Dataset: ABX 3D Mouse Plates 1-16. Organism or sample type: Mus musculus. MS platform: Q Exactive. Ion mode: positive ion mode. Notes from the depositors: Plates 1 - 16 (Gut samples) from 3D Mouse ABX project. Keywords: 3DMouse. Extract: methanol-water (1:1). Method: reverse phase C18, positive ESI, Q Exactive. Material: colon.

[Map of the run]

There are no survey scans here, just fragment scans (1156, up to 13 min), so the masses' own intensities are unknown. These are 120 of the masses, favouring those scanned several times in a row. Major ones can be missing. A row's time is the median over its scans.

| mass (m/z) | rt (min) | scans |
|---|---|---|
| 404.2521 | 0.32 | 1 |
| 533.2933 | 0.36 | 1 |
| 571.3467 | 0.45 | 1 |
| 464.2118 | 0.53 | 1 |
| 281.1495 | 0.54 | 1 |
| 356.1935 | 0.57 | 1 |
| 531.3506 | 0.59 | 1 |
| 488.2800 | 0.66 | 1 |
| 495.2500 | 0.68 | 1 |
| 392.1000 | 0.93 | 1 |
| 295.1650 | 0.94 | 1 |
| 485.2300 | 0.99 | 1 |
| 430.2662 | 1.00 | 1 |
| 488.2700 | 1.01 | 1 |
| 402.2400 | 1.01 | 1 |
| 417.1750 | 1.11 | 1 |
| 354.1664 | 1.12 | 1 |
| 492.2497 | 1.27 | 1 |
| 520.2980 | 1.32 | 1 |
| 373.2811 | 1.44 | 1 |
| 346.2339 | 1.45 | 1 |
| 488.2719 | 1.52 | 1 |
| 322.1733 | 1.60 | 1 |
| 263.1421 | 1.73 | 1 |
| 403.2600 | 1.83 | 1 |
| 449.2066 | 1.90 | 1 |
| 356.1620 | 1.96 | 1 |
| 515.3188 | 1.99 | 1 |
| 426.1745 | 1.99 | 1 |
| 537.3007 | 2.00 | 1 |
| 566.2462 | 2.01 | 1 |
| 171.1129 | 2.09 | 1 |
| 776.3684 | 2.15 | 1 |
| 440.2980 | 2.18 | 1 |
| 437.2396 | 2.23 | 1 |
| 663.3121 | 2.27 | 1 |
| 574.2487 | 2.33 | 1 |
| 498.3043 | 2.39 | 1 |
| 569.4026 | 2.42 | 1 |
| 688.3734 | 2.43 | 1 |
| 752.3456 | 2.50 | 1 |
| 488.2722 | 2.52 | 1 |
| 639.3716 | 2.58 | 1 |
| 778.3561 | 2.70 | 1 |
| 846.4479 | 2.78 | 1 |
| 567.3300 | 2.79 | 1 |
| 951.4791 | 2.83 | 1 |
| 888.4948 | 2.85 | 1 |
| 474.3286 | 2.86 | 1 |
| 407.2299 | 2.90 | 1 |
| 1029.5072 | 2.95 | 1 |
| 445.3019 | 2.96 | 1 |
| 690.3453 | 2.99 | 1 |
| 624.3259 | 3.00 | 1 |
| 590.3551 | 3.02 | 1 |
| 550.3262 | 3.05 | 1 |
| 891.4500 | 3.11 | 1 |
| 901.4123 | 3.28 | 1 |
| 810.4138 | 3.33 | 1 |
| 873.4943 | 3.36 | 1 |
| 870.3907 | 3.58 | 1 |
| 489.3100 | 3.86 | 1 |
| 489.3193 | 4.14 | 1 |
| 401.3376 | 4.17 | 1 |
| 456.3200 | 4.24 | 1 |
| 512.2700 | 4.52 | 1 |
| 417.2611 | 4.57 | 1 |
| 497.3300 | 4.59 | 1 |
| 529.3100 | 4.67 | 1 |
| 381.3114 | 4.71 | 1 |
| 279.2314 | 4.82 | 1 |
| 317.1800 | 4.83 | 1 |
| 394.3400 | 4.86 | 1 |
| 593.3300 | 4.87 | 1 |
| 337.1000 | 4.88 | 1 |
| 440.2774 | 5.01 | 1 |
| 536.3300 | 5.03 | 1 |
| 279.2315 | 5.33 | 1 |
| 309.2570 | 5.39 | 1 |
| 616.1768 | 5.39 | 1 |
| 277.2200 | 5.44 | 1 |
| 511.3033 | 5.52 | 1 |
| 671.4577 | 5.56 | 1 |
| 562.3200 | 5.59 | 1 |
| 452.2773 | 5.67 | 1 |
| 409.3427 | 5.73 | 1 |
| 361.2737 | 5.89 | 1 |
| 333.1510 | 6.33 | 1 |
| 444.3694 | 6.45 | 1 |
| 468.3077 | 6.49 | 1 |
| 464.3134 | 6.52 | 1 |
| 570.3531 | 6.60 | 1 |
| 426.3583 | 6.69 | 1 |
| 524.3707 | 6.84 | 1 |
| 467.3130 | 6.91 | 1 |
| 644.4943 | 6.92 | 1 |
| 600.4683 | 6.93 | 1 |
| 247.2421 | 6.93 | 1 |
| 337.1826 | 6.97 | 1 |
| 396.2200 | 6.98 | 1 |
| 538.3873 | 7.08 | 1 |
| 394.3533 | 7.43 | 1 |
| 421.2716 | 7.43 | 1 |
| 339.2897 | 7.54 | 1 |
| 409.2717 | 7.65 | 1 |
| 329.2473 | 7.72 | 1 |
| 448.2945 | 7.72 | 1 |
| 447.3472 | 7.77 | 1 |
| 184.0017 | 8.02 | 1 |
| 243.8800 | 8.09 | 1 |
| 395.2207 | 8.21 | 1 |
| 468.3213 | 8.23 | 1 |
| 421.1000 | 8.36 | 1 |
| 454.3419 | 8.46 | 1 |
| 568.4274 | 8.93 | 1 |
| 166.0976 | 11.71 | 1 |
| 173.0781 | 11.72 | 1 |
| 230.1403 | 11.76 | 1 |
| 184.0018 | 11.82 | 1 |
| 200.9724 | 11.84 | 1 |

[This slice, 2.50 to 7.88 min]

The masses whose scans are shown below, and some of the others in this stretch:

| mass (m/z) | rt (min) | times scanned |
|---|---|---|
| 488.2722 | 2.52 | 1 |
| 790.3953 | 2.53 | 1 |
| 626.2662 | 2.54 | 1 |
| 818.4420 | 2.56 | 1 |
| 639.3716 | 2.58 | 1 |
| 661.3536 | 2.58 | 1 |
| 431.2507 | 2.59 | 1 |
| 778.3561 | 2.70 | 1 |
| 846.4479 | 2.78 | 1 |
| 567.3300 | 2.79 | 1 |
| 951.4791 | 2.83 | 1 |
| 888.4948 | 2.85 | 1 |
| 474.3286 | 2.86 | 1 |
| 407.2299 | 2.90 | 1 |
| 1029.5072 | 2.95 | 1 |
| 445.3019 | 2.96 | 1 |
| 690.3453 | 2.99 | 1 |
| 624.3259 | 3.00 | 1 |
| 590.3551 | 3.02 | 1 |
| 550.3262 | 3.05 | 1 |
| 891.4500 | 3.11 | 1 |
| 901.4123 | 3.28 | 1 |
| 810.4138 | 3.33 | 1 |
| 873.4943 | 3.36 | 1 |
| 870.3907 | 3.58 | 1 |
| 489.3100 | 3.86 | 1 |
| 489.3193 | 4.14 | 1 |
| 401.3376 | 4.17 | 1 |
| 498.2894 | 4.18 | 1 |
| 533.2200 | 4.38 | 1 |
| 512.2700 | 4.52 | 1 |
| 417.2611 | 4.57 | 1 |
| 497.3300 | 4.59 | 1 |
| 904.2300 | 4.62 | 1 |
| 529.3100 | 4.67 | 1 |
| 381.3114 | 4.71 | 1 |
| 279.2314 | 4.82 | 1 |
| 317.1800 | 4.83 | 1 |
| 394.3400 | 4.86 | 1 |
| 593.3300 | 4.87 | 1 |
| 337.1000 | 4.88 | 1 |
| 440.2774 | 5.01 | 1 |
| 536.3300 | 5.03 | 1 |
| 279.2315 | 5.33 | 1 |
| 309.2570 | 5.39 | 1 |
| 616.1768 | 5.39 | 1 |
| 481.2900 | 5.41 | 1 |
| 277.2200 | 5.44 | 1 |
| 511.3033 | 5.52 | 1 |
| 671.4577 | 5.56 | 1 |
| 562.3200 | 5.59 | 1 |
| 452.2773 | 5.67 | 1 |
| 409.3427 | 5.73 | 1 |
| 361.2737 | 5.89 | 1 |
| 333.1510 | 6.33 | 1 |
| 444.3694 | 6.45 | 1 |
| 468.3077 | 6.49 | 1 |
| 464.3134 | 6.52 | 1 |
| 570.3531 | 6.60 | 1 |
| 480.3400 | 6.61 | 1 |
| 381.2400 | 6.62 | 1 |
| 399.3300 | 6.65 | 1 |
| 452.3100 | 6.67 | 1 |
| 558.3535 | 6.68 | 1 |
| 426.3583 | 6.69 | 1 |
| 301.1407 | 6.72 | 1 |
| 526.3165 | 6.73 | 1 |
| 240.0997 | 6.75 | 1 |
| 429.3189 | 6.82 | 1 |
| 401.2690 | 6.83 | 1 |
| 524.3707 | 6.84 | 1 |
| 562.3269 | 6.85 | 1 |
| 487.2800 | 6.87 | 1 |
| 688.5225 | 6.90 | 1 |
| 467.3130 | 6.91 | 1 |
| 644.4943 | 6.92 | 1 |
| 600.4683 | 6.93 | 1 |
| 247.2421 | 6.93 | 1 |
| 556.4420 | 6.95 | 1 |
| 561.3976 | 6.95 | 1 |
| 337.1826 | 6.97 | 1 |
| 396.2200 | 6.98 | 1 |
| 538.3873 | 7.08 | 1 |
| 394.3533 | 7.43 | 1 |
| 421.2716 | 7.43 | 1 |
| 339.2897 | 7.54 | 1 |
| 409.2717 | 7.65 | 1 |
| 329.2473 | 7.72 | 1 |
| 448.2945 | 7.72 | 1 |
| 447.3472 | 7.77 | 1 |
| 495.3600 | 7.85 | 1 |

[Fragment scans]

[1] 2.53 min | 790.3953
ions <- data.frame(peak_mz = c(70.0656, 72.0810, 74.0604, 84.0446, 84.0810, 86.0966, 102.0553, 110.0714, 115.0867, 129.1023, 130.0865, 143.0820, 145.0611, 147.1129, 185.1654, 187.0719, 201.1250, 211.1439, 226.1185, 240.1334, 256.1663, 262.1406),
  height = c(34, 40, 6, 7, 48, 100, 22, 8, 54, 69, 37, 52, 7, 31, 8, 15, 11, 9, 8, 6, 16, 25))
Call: Low-mass fragments fit 147.1129 C6H15N2O2+, 145.0611 C5H9N2O3+, 143.0820 C6H11N2O2+, 130.0865 C6H12NO2+, 115.0867 C5H11N2O+, 110.0714 C5H8N3+, 102.0553 C4H8NO2+, 86.0966 C5H12N+, 84.0810 C5H10N+, 84.0446 C4H6NO+, 74.0604 C3H8NO+, 72.0810 C4H10N+, 70.0656 C4H8N+.

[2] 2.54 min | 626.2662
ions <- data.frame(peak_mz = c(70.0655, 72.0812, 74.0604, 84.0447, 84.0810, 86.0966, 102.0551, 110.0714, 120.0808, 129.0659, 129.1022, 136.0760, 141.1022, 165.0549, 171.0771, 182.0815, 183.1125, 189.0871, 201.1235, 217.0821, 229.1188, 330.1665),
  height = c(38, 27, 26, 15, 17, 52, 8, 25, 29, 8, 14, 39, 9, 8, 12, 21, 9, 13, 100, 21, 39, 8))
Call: Tentatively CC(C)CC(NC(=O)C(N)CC(=O)O)C(=O)NC(C(=O)NC(CC(=O)O)C(=O)NC(Cc1ccc(O)cc1)C(=O)O)C(C)O or a related isomer (C27H39N5O12, [M+H]+). Estimated probability 0.52. Class: Polypeptides.
Assigned peaks: 330.1665 = C14H24N3O6+; 229.1188 = C10H17N2O4+; 217.0821 = C8H13N2O5+; 201.1235 = C9H17N2O3+; 189.0871 = C7H13N2O4+; 183.1125 = C9H15N2O2+; 182.0815 = C9H12NO3+; 171.0771 = C7H11N2O3+; 165.0549 = C9H9O3+; 141.1022 = C7H13N2O+; 136.0760 = C8H10NO+; 129.1022 = C6H13N2O+; 129.0659 = C5H9N2O2+; 120.0808 = C8H10N+; 110.0714 = C5H8N3+; 102.0551 = C4H8NO2+; 86.0966 = C5H12N+; 84.0810 = C5H10N+; 84.0447 = C4H6NO+; 74.0604 = C3H8NO+; 72.0812 = C4H10N+; 70.0655 = C4H8N+

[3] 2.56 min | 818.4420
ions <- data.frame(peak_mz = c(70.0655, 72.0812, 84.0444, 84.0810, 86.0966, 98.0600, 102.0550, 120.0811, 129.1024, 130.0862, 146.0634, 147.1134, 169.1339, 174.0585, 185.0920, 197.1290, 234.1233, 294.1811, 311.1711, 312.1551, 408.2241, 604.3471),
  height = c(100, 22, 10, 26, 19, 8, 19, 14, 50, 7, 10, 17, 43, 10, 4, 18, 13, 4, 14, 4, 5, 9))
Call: Tentatively CC(C)C(N)C(=O)NC(CC(=O)O)C(=O)N1CCCC1C(=O)NC(C(=O)NC(CC(N)=O)C(=O)NC(Cc1ccccc1)C(=O)NC(CCCCN)C(=O)O)C(C)C or a related isomer (C38H59N9O11, [M+H]+). Estimated probability 0.60.
Assigned peaks: 234.1233 = C12H16N3O2+; 197.1290 = C10H17N2O2+; 185.0920 = C8H13N2O3+; 169.1339 = C9H17N2O+; 147.1134 = C6H15N2O2+; 130.0862 = C6H12NO2+; 129.1024 = C6H13N2O+; 120.0811 = C8H10N+; 102.0550 = C4H8NO2+; 98.0600 = C5H8NO+; 86.0966 = C5H12N+; 84.0810 = C5H10N+; 84.0444 = C4H6NO+; 72.0812 = C4H10N+; 70.0655 = C4H8N+

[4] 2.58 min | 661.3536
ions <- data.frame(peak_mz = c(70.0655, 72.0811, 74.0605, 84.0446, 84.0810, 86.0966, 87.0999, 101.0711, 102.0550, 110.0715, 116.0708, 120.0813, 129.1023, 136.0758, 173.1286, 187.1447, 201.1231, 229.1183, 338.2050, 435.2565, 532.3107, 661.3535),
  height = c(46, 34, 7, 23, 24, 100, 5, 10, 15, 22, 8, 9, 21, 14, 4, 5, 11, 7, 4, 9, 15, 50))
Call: Best ion formula, uncertain: C30H50N6NaO9+. Estimated probability 0.69.
Assigned peaks: 661.3535 = precursor; 532.3107 = C25H43N5NaO6+; 201.1231 = C9H17N2O3+; 187.1447 = C9H19N2O2+; 173.1286 = C8H17N2O2+; 136.0758 = C8H10NO+; 129.1023 = C6H13N2O+; 120.0813 = C8H10N+; 116.0708 = C5H10NO2+; 110.0715 = C5H8N3+; 102.0550 = C4H8NO2+; 101.0711 = C4H9N2O+; 86.0966 = C5H12N+; 84.0810 = C5H10N+; 84.0446 = C4H6NO+; 74.0605 = C3H8NO+; 72.0811 = C4H10N+; 70.0655 = C4H8N+

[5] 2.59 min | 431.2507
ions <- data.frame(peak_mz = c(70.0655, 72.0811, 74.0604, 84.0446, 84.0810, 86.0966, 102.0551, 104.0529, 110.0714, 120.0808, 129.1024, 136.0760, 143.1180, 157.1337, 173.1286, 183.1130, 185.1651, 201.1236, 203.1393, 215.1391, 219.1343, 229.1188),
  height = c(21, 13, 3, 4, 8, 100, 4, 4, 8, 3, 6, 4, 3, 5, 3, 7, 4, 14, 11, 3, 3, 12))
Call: Tentatively CCC(C)C(N)C(=O)NC(C)C(=O)NC(C(=O)NC(CCC(=O)O)C(=O)O)C(C)C or a related isomer (C19H34N4O7, [M+H]+). Estimated probability 0.51.
Assigned peaks: 229.1188 = C10H17N2O4+; 203.1393 = C9H19N2O3+; 201.1236 = C9H17N2O3+; 183.1130 = C9H15N2O2+; 157.1337 = C8H17N2O+; 136.0760 = C8H10NO+; 129.1024 = C6H13N2O+; 110.0714 = C5H8N3+; 86.0966 = C5H12N+; 84.0810 = C5H10N+; 84.0446 = C4H6NO+; 72.0811 = C4H10N+; 70.0655 = C4H8N+

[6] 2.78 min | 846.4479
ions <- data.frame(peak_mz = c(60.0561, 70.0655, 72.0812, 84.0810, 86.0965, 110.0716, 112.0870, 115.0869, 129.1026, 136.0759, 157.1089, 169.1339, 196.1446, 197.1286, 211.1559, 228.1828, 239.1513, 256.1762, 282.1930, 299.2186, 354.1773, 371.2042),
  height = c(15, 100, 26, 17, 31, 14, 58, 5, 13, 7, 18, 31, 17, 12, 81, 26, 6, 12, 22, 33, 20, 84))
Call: Best ion formula, uncertain: C36H62N9O14+. What was isolated is the M+2 isotope of that ion. Estimated probability 0.76.

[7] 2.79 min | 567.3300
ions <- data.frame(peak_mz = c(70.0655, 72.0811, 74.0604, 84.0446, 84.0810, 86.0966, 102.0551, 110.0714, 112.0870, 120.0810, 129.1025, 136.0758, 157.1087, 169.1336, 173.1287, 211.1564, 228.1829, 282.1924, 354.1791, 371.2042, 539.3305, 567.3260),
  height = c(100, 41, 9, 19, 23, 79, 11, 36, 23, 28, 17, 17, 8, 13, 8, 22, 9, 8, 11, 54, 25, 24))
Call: Low-mass fragments fit 173.1287 C8H17N2O2+, 157.1087 C6H13N4O+, 136.0758 C8H10NO+, 129.1025 C6H13N2O+, 120.0810 C8H10N+, 112.0870 C5H10N3+, 110.0714 C5H8N3+, 102.0551 C4H8NO2+, 86.0966 C5H12N+, 84.0810 C5H10N+, 84.0446 C4H6NO+, 74.0604 C3H8NO+, 72.0811 C4H10N+, 70.0655 C4H8N+.

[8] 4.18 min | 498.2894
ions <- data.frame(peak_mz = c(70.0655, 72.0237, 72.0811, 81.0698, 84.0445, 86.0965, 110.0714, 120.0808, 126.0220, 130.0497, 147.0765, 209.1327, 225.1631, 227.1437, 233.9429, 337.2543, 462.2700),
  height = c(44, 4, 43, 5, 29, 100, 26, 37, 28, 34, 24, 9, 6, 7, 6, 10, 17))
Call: Best ion formula, uncertain: C26H44NO6S+. A better scan would help confirm this. Estimated probability 0.70.
Assigned peaks: 462.2700 = C26H40NO4S+ (loss of 2 H2O); 337.2543 = C24H33O+; 227.1437 = C16H19O+; 225.1631 = C17H21+; 209.1327 = C16H17+; 130.0497 = C5H8NO3+; 126.0220 = C2H8NO3S+; 120.0808 = C8H10N+; 86.0965 = C5H12N+; 84.0445 = C4H6NO+; 81.0698 = C6H9+; 72.0811 = C4H10N+; 70.0655 = C4H8N+

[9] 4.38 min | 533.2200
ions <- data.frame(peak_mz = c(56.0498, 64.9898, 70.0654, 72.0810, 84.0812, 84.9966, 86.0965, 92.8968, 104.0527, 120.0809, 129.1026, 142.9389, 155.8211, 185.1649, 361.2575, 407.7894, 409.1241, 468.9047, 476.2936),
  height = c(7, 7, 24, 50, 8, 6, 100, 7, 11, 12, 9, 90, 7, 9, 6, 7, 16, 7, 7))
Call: Low-mass fragments fit 129.1026 C6H13N2O+, 120.0809 C8H10N+, 86.0965 C5H12N+, 84.0812 C5H10N+, 72.0810 C4H10N+, 70.0654 C4H8N+, 56.0498 C3H6N+.

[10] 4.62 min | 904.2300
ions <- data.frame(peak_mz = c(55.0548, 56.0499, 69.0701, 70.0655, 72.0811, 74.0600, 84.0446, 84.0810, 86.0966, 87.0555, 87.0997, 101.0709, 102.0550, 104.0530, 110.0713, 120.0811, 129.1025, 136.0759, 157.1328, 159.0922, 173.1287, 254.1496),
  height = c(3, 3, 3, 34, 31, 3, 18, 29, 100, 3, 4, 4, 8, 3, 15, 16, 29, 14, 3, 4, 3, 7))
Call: Low-mass fragments fit 136.0759 C8H10NO+, 129.1025 C6H13N2O+, 120.0811 C8H10N+, 110.0713 C5H8N3+, 102.0550 C4H8NO2+, 86.0966 C5H12N+, 84.0810 C5H10N+, 84.0446 C4H6NO+, 72.0811 C4H10N+, 70.0655 C4H8N+.

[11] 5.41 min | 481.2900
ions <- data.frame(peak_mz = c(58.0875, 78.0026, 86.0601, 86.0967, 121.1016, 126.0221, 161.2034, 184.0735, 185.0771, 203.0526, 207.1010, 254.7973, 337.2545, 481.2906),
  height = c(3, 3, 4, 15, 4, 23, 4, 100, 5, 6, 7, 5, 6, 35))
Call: Ranked ion formulas (unconfirmed): C25H41N2O7+ 0.22. Low-mass fragments fit 86.0967 C5H12N+.

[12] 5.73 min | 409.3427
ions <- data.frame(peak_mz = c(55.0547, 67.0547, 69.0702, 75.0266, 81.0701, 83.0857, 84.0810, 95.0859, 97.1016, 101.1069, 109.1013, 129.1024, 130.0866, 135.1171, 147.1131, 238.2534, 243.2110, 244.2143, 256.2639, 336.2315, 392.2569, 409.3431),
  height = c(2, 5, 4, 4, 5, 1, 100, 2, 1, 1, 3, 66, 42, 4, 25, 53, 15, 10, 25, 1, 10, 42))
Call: Likely formula C24H44N2O3 ([M+H]+, ion C24H45N2O3+). A better scan would help confirm this. Estimated probability 0.91.
Assigned peaks: 409.3431 = precursor; 256.2639 = C16H34NO+; 238.2534 = C16H32N+; 147.1131 = C6H15N2O2+; 135.1171 = C10H15+; 130.0866 = C6H12NO2+; 129.1024 = C6H13N2O+; 84.0810 = C5H10N+; 81.0701 = C6H9+; 69.0702 = C5H9+; 67.0547 = C5H7+

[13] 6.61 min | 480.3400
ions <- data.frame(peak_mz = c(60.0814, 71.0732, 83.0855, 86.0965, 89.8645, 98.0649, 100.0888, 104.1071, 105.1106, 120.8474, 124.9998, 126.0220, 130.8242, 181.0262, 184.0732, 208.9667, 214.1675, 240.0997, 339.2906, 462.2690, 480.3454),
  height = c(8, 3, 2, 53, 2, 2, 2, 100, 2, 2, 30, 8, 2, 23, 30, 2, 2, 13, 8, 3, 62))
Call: Low-mass fragments fit 104.1071 C5H14NO+, 86.0965 C5H12N+, 60.0814 C3H10N+.

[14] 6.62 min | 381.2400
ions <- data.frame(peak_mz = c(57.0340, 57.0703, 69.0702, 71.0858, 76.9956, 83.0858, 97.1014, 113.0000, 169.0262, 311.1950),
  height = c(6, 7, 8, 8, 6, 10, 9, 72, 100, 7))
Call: Ranked ion formulas (unconfirmed): C18H38O6P+ 0.70; C23H34NaO3+ 0.11. Top candidate: [M+H]+ of C18H37O6P. Assuming C18H38O6P+: assigned product ions: 169.0262 C4H10O5P+, 113.0000 CH6O4P+, 97.1014 C7H13+, 83.0858 C6H11+, 71.0858 C5H11+, 69.0702 C5H9+, 57.0703 C4H9+, 57.0340 C3H5O+.

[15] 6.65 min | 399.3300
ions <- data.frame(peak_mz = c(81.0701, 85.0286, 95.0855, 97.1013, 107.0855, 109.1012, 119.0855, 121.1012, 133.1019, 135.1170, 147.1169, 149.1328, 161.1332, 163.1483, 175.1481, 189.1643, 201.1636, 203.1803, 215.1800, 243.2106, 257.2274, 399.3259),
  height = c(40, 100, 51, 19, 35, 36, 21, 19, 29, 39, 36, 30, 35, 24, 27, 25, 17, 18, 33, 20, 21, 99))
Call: Ranked ion formulas (unconfirmed): C24H47O2S+ 0.17. Low-mass fragments fit 163.1483 C12H19+, 161.1332 C12H17+, 149.1328 C11H17+, 147.1169 C11H15+, 135.1170 C10H15+, 133.1019 C10H13+, 121.1012 C9H13+, 119.0855 C9H11+, 109.1012 C8H13+, 107.0855 C8H11+, 97.1013 C7H13+, 95.0855 C7H11+, 85.0286 C4H5O2+, 81.0701 C6H9+.

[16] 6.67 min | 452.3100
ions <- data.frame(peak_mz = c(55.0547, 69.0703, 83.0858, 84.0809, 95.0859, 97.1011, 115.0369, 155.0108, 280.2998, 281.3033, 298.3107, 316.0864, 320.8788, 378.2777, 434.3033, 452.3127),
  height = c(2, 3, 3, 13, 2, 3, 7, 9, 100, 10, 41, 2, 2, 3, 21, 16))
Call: Ranked ion formulas (unconfirmed): C24H42N3O5+ 0.27. Low-mass fragments fit 84.0809 C5H10N+.

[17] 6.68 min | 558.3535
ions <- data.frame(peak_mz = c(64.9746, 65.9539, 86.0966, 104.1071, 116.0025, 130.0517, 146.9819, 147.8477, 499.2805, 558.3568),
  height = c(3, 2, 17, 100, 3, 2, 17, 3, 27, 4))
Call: Tentatively the lipid LPC 19:1 (C27H54NO7P, [M+Na]+). Estimated probability 0.51.
Assigned peaks: 558.3568 = precursor; 499.2805 = C24H45NaO7P+ (loss of C3H9N); 146.9819 = C2H5NaO4P+; 104.1071 = C5H14NO+; 86.0966 = C5H12N+

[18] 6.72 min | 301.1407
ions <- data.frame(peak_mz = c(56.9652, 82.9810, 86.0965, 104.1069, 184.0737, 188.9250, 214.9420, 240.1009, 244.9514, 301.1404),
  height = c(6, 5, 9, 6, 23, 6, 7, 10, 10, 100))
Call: Low-mass fragments fit 104.1069 C5H14NO+, 86.0965 C5H12N+.

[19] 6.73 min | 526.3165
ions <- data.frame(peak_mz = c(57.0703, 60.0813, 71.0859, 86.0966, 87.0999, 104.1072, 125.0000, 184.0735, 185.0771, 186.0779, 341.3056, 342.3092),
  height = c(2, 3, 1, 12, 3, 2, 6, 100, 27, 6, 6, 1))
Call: Tentatively the lipid LPS 18:0 (C24H48NO9P, [M+H]+). Estimated probability 0.54.
Assigned peaks: 341.3056 = C21H41O3+; 184.0735 = C5H15NO4P+; 125.0000 = C2H6O4P+; 86.0966 = C5H12N+

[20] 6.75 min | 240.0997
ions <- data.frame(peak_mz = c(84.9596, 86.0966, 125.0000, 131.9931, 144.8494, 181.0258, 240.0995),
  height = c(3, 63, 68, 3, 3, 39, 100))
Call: Tentatively C[N+](C)(C)CCOP(=O)(O)OCCC=O or a related isomer (C8H19NO5P, [M]+). Estimated probability 0.50. Class: Organic phosphoric acids and derivatives.
Assigned peaks: 240.0995 = precursor; 181.0258 = C5H10O5P+ (loss of C3H9N); 125.0000 = C2H6O4P+; 86.0966 = C5H12N+

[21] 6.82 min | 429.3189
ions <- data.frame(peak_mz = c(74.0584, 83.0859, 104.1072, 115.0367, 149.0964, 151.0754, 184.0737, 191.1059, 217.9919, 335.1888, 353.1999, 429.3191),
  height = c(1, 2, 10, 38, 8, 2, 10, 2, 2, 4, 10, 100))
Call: Best ion formula, uncertain: C22H46NaO6+. A better scan would help confirm this. Estimated probability 0.88.
Assigned peaks: 429.3191 = precursor; 151.0754 = C9H11O2+; 149.0964 = C10H13O+; 115.0367 = C3H8NaO3+; 83.0859 = C6H11+

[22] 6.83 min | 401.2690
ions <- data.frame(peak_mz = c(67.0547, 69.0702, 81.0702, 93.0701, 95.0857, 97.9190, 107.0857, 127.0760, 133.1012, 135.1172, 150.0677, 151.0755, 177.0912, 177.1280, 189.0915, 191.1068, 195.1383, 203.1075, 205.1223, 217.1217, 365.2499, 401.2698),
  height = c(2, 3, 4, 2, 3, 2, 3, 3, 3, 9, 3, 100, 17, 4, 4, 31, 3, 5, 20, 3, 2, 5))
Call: Tentatively 11'-carboxy-gamma-tocotrienol, CC(=CCCC1(C)CCc2cc(O)c(C)c(C)c2O1)CCC=C(C)CCC(=O)O or a related isomer (C25H36O4, [M+H]+). Estimated probability 0.52.
Structure candidates for C25H36O4 [M+H]+, most likely first: 11'-carboxy-gamma-tocotrienol, CC(=CCCC1(C)CCc2cc(O)c(C)c(C)c2O1)CCC=C(C)CCC(=O)O 0.49; something else 0.51
Assigned peaks: 401.2698 = precursor; 205.1223 = C13H17O2+; 203.1075 = C13H15O2+; 191.1068 = C12H15O2+; 189.0915 = C12H13O2+; 177.0912 = C11H13O2+; 151.0755 = C9H11O2+; 135.1172 = C10H15+; 81.0702 = C6H9+

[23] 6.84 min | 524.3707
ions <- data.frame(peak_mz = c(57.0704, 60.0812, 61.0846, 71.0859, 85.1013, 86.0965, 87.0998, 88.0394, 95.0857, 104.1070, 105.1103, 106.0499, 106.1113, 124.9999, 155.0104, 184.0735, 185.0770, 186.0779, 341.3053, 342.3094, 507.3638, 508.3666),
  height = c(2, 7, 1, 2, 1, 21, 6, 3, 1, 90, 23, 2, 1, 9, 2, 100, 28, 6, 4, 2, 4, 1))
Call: Fragments are those of a lysophosphatidylcholine. Mass fits LPC 18:0, C26H54NO7P, as [M+H]+. The spectrum gives chain length, not branching or attachment site.
Assigned peaks: 341.3053 = C21H41O3+; 184.0735 = C5H15NO4P+; 124.9999 = C2H6O4P+; 104.1070 = C5H14NO+; 86.0965 = C5H12N+; 60.0812 = C3H10N+

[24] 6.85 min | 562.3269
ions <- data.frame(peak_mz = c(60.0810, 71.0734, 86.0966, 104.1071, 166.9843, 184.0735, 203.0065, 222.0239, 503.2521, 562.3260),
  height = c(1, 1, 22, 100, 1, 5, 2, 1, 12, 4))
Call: Appears at about the same time as scan 23, and the two masses fit one molecule, C26H54NO7P, as [M+H]+ there and [M+K]+ here. Tentatively the lipid LPC 18:0 (C26H54NO7P, [M+K]+). Estimated probability 0.56.
Assigned peaks: 562.3260 = precursor; 503.2521 = C23H45KO7P+ (loss of C3H9N); 104.1071 = C5H14NO+; 86.0966 = C5H12N+

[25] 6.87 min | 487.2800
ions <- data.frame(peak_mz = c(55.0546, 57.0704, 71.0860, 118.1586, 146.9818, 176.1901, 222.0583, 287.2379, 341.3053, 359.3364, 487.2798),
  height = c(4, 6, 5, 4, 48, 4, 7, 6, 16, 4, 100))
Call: Likely formula C23H45O7P ([M+Na]+, ion C23H45NaO7P+). Estimated probability 0.77.
Structure candidates for C23H45O7P [M+Na]+, most likely first: CCCCCCCCCCCCCCCCCC(=O)OCC(O)COP1(=O)OCCO1 (in silico) 0.12; C=COP(=O)(O)OCC(CO)OC(=O)CCCCCCCCCCCCCCCCC 0.08; something else 0.80
Assigned peaks: 487.2798 = precursor; 341.3053 = C21H41O3+; 287.2379 = C20H31O+; 146.9818 = C2H5NaO4P+; 71.0860 = C5H11+; 57.0704 = C4H9+; 55.0546 = C4H7+

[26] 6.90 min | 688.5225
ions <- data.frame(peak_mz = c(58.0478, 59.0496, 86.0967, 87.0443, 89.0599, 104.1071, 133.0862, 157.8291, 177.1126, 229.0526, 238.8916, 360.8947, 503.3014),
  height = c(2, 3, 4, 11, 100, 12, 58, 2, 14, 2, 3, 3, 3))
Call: Likely formula C34H70O12 ([M+NH4]+, ion C34H74NO12+). Estimated probability 0.87.
Structure candidates for C34H70O12 [M+NH4]+, most likely first: CCCCCCCCCCCCOCCOCCOCCOCCOCCOCCOCCOCCOCCOCCOCCO 0.36; CCCCCCCCCCC(C)OCCOCCOCCOCCOCCOCCOCCOCCOCCOCCOCCO (in silico) 0.04; something else 0.60
Assigned peaks: 177.1126 = C8H17O4+; 133.0862 = C6H13O3+; 89.0599 = C4H9O2+; 87.0443 = C4H7O2+

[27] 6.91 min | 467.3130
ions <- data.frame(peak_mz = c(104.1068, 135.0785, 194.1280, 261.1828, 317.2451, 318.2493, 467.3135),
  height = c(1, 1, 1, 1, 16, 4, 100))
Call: Best ion formula, uncertain: C28H44NaO4+. A better scan would help confirm this. Estimated probability 0.75.
Assigned peaks: 467.3135 = precursor; 317.2451 = C19H34NaO2+

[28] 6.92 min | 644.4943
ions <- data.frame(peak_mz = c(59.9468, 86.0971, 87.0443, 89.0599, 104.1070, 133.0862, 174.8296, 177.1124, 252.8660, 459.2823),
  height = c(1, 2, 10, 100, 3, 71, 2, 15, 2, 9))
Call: Likely formula C32H66O11 ([M+NH4]+, ion C32H70NO11+). Estimated probability 0.89. Class: Organooxygen compounds.
Structure candidates for C32H66O11 [M+NH4]+, most likely first: CCCCCCCCCCCCOCCOCCOCCOCCOCCOCCOCCOCCOCCOCCO 0.37; CC(C)CC(C)CC(CC(C)C)OCCOCCOCCOCCOCCOCCOCCOCCOCCOCCO 0.06; CCCCCCCCCCC(C)OCCOCCOCCOCCOCCOCCOCCOCCOCCOCCO (in silico) 0.04; something else 0.53
Assigned peaks: 459.2823 = C20H43O11+; 177.1124 = C8H17O4+; 133.0862 = C6H13O3+; 89.0599 = C4H9O2+; 87.0443 = C4H7O2+

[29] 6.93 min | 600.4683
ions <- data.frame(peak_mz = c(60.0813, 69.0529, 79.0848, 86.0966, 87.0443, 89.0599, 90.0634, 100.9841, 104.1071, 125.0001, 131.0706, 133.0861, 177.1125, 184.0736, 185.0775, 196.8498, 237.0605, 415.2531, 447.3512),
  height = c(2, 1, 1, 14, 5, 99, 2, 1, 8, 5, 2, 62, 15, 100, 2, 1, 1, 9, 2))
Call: Low-mass fragments fit 133.0861 C6H13O3+, 104.1071 C5H14NO+, 89.0599 C4H9O2+, 86.0966 C5H12N+.

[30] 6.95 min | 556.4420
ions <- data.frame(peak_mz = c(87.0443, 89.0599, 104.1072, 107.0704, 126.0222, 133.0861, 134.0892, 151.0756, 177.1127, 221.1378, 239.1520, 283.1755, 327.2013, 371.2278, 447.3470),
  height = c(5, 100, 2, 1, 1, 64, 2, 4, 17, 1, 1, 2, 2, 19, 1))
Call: Likely Octaethylene glycol monododecyl ether, CCCCCCCCCCCCOCCOCCOCCOCCOCCOCCOCCOCCO or a close isomer (C28H58O9, [M+NH4]+). Estimated probability 0.74. Class: Organooxygen compounds.
Assigned peaks: 371.2278 = C16H35O9+; 177.1127 = C8H17O4+; 133.0861 = C6H13O3+; 89.0599 = C4H9O2+; 87.0443 = C4H7O2+

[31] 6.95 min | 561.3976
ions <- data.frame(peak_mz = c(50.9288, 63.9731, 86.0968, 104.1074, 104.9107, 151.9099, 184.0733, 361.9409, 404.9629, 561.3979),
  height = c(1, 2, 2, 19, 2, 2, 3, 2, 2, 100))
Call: Comes out with scan 30, and together they fit one molecule, C28H58O9, as [M+NH4]+ there and [M+Na]+ here. The ion is then C28H58NaO9+.

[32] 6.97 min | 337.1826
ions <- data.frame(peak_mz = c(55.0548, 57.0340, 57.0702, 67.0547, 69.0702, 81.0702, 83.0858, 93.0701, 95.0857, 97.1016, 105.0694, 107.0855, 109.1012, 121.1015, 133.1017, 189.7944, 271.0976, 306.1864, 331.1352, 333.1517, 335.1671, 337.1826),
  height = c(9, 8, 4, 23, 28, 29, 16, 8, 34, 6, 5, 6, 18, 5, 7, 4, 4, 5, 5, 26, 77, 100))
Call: Ranked ion formulas (unconfirmed): C19H29O3S+ 0.65. Assuming C19H29O3S+: assigned product ions: 133.1017 C10H13+, 121.1015 C9H13+, 109.1012 C8H13+, 107.0855 C8H11+, 105.0694 C8H9+, 97.1016 C7H13+, 95.0857 C7H11+, 93.0701 C7H9+, 83.0858 C6H11+, 81.0702 C6H9+, 69.0702 C5H9+, 67.0547 C5H7+, 57.0702 C4H9+, 57.0340 C3H5O+, 55.0548 C4H7+.

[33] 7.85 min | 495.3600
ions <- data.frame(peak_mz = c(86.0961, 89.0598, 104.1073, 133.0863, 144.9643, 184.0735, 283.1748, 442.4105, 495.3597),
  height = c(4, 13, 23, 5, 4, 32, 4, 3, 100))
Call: Low-mass fragments fit 133.0863 C6H13O3+, 104.1073 C5H14NO+, 89.0598 C4H9O2+, 86.0961 C5H12N+.

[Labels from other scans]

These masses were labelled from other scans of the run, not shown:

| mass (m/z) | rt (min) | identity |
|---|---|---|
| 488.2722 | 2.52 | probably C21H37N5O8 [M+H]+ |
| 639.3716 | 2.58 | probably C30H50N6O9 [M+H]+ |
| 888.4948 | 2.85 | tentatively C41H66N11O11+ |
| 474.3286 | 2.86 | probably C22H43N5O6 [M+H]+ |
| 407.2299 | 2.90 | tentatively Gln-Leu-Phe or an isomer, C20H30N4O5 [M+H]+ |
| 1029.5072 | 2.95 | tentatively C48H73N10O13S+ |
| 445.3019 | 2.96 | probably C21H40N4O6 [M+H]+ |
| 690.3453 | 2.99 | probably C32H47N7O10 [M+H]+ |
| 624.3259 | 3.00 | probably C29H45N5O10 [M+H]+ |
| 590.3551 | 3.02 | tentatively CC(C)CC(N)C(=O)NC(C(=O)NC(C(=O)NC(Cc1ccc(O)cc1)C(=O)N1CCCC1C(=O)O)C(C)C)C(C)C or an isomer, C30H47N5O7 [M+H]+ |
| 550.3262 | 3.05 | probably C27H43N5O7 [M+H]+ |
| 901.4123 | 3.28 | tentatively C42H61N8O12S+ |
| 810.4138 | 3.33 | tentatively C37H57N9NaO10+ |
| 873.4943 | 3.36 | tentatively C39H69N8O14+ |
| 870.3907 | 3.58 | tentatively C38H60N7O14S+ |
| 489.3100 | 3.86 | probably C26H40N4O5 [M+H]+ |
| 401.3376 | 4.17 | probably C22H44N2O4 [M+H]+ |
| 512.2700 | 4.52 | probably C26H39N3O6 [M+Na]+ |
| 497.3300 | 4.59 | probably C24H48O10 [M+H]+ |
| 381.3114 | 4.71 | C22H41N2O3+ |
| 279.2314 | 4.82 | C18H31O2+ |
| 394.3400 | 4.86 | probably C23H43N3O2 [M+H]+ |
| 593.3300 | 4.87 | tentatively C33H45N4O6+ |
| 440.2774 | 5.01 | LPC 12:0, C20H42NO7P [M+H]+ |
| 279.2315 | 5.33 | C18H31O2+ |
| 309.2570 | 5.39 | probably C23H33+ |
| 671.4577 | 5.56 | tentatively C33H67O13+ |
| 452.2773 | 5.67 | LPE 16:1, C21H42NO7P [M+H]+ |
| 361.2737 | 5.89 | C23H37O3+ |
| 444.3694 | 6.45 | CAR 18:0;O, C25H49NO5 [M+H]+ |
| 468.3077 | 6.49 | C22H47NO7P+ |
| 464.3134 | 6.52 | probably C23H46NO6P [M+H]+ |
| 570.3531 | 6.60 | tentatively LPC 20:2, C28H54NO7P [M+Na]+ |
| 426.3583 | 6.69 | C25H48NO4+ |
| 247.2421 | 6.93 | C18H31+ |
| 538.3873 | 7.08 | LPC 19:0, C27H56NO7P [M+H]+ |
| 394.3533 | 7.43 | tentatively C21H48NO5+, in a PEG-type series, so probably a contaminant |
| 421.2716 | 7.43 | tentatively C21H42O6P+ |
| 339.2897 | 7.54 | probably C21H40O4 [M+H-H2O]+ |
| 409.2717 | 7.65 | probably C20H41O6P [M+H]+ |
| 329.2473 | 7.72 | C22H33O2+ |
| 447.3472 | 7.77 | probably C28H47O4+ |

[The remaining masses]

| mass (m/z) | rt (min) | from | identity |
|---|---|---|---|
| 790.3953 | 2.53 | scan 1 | unassigned |
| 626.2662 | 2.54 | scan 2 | tentatively CC(C)CC(NC(=O)C(N)CC(=O)O)C(=O)NC(C(=O)NC(CC(=O)O)C(=O)NC(Cc1ccc(O)cc1)C(=O)O)C(C)O or an isomer, C27H39N5O12 [M+H]+ |
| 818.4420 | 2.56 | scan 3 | tentatively CC(C)C(N)C(=O)NC(CC(=O)O)C(=O)N1CCCC1C(=O)NC(C(=O)NC(CC(N)=O)C(=O)NC(Cc1ccccc1)C(=O)NC(CCCCN)C(=O)O)C(C)C or an isomer, C38H59N9O11 [M+H]+ |
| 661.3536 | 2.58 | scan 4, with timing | probably [M+Na]+ of the molecule that gives 639.3716 (C30H50N6O9) |
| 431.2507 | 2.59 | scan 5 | tentatively CCC(C)C(N)C(=O)NC(C)C(=O)NC(C(=O)NC(CCC(=O)O)C(=O)O)C(C)C or an isomer, C19H34N4O7 [M+H]+ |
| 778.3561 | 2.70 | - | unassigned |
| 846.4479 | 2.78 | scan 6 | perhaps an isotope peak of C36H62N9O14+ |
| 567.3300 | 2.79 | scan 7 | unassigned |
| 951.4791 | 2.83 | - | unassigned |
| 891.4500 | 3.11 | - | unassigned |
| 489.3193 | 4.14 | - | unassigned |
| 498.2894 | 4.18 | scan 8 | tentatively C26H44NO6S+ |
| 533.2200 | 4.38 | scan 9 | unassigned |
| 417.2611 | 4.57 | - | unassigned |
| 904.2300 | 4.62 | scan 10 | unassigned |
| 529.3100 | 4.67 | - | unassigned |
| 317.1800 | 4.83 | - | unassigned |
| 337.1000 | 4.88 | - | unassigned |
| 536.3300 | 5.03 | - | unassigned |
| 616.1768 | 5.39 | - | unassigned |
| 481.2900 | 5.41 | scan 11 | unassigned |
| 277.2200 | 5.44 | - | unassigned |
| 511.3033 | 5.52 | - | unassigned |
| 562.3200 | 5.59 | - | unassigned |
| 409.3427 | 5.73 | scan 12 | probably C24H44N2O3 [M+H]+ |
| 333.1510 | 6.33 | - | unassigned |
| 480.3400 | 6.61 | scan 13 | unassigned |
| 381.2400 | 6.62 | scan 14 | unassigned |
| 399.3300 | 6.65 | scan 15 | unassigned |
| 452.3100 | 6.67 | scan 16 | unassigned |
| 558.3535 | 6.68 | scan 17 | tentatively LPC 19:1, C27H54NO7P [M+Na]+ |
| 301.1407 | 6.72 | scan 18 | unassigned |
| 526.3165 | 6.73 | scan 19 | tentatively LPS 18:0, C24H48NO9P [M+H]+ |
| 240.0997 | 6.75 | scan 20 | tentatively C[N+](C)(C)CCOP(=O)(O)OCCC=O or an isomer, C8H19NO5P [M]+ |
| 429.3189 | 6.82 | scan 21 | tentatively C22H46NaO6+ |
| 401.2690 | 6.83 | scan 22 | tentatively 11'-carboxy-gamma-tocotrienol or an isomer, C25H36O4 [M+H]+ |
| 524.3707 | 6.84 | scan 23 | LPC 18:0, C26H54NO7P [M+H]+ |
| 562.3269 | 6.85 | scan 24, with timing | probably [M+K]+ of the molecule that gives 524.3707 (LPC 18:0) |
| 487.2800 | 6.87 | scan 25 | probably C23H45O7P [M+Na]+ |
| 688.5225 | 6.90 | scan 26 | probably C34H70O12 [M+NH4]+, in a PEG-type series, so probably a contaminant |
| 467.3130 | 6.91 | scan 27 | tentatively C28H44NaO4+ |
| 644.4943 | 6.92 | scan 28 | probably C32H66O11 [M+NH4]+, in a PEG-type series, so probably a contaminant |
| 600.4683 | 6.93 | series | likely a PEG-type polymer or detergent, in a series with steps of C2H4O |
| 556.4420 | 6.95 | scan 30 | likely Octaethylene glycol monododecyl ether or an isomer, C28H58O9 [M+NH4]+, usually a lab contaminant |
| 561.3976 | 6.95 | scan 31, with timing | probably [M+Na]+ of the molecule that gives 556.4420 (likely Octaethylene glycol monododecyl ether or an isomer), usually a lab contaminant |
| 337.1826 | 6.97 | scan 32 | unassigned |
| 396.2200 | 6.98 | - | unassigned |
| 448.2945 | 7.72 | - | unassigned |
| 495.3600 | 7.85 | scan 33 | unassigned |

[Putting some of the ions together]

- At 2.58 min, 2 masses probably come from one molecule, C30H50N6O9: 639.3716 [M+H]+ and 661.3536 [M+Na]+.
- At 6.84 min, 2 masses probably come from one molecule, LPC 18:0 (C26H54NO7P): 524.3707 [M+H]+ and 562.3269 [M+K]+.
- At 6.95 min, 2 masses probably come from one molecule, likely Octaethylene glycol monododecyl ether or an isomer (C28H58O9), usually a lab contaminant: 556.4420 [M+NH4]+ and 561.3976 [M+Na]+.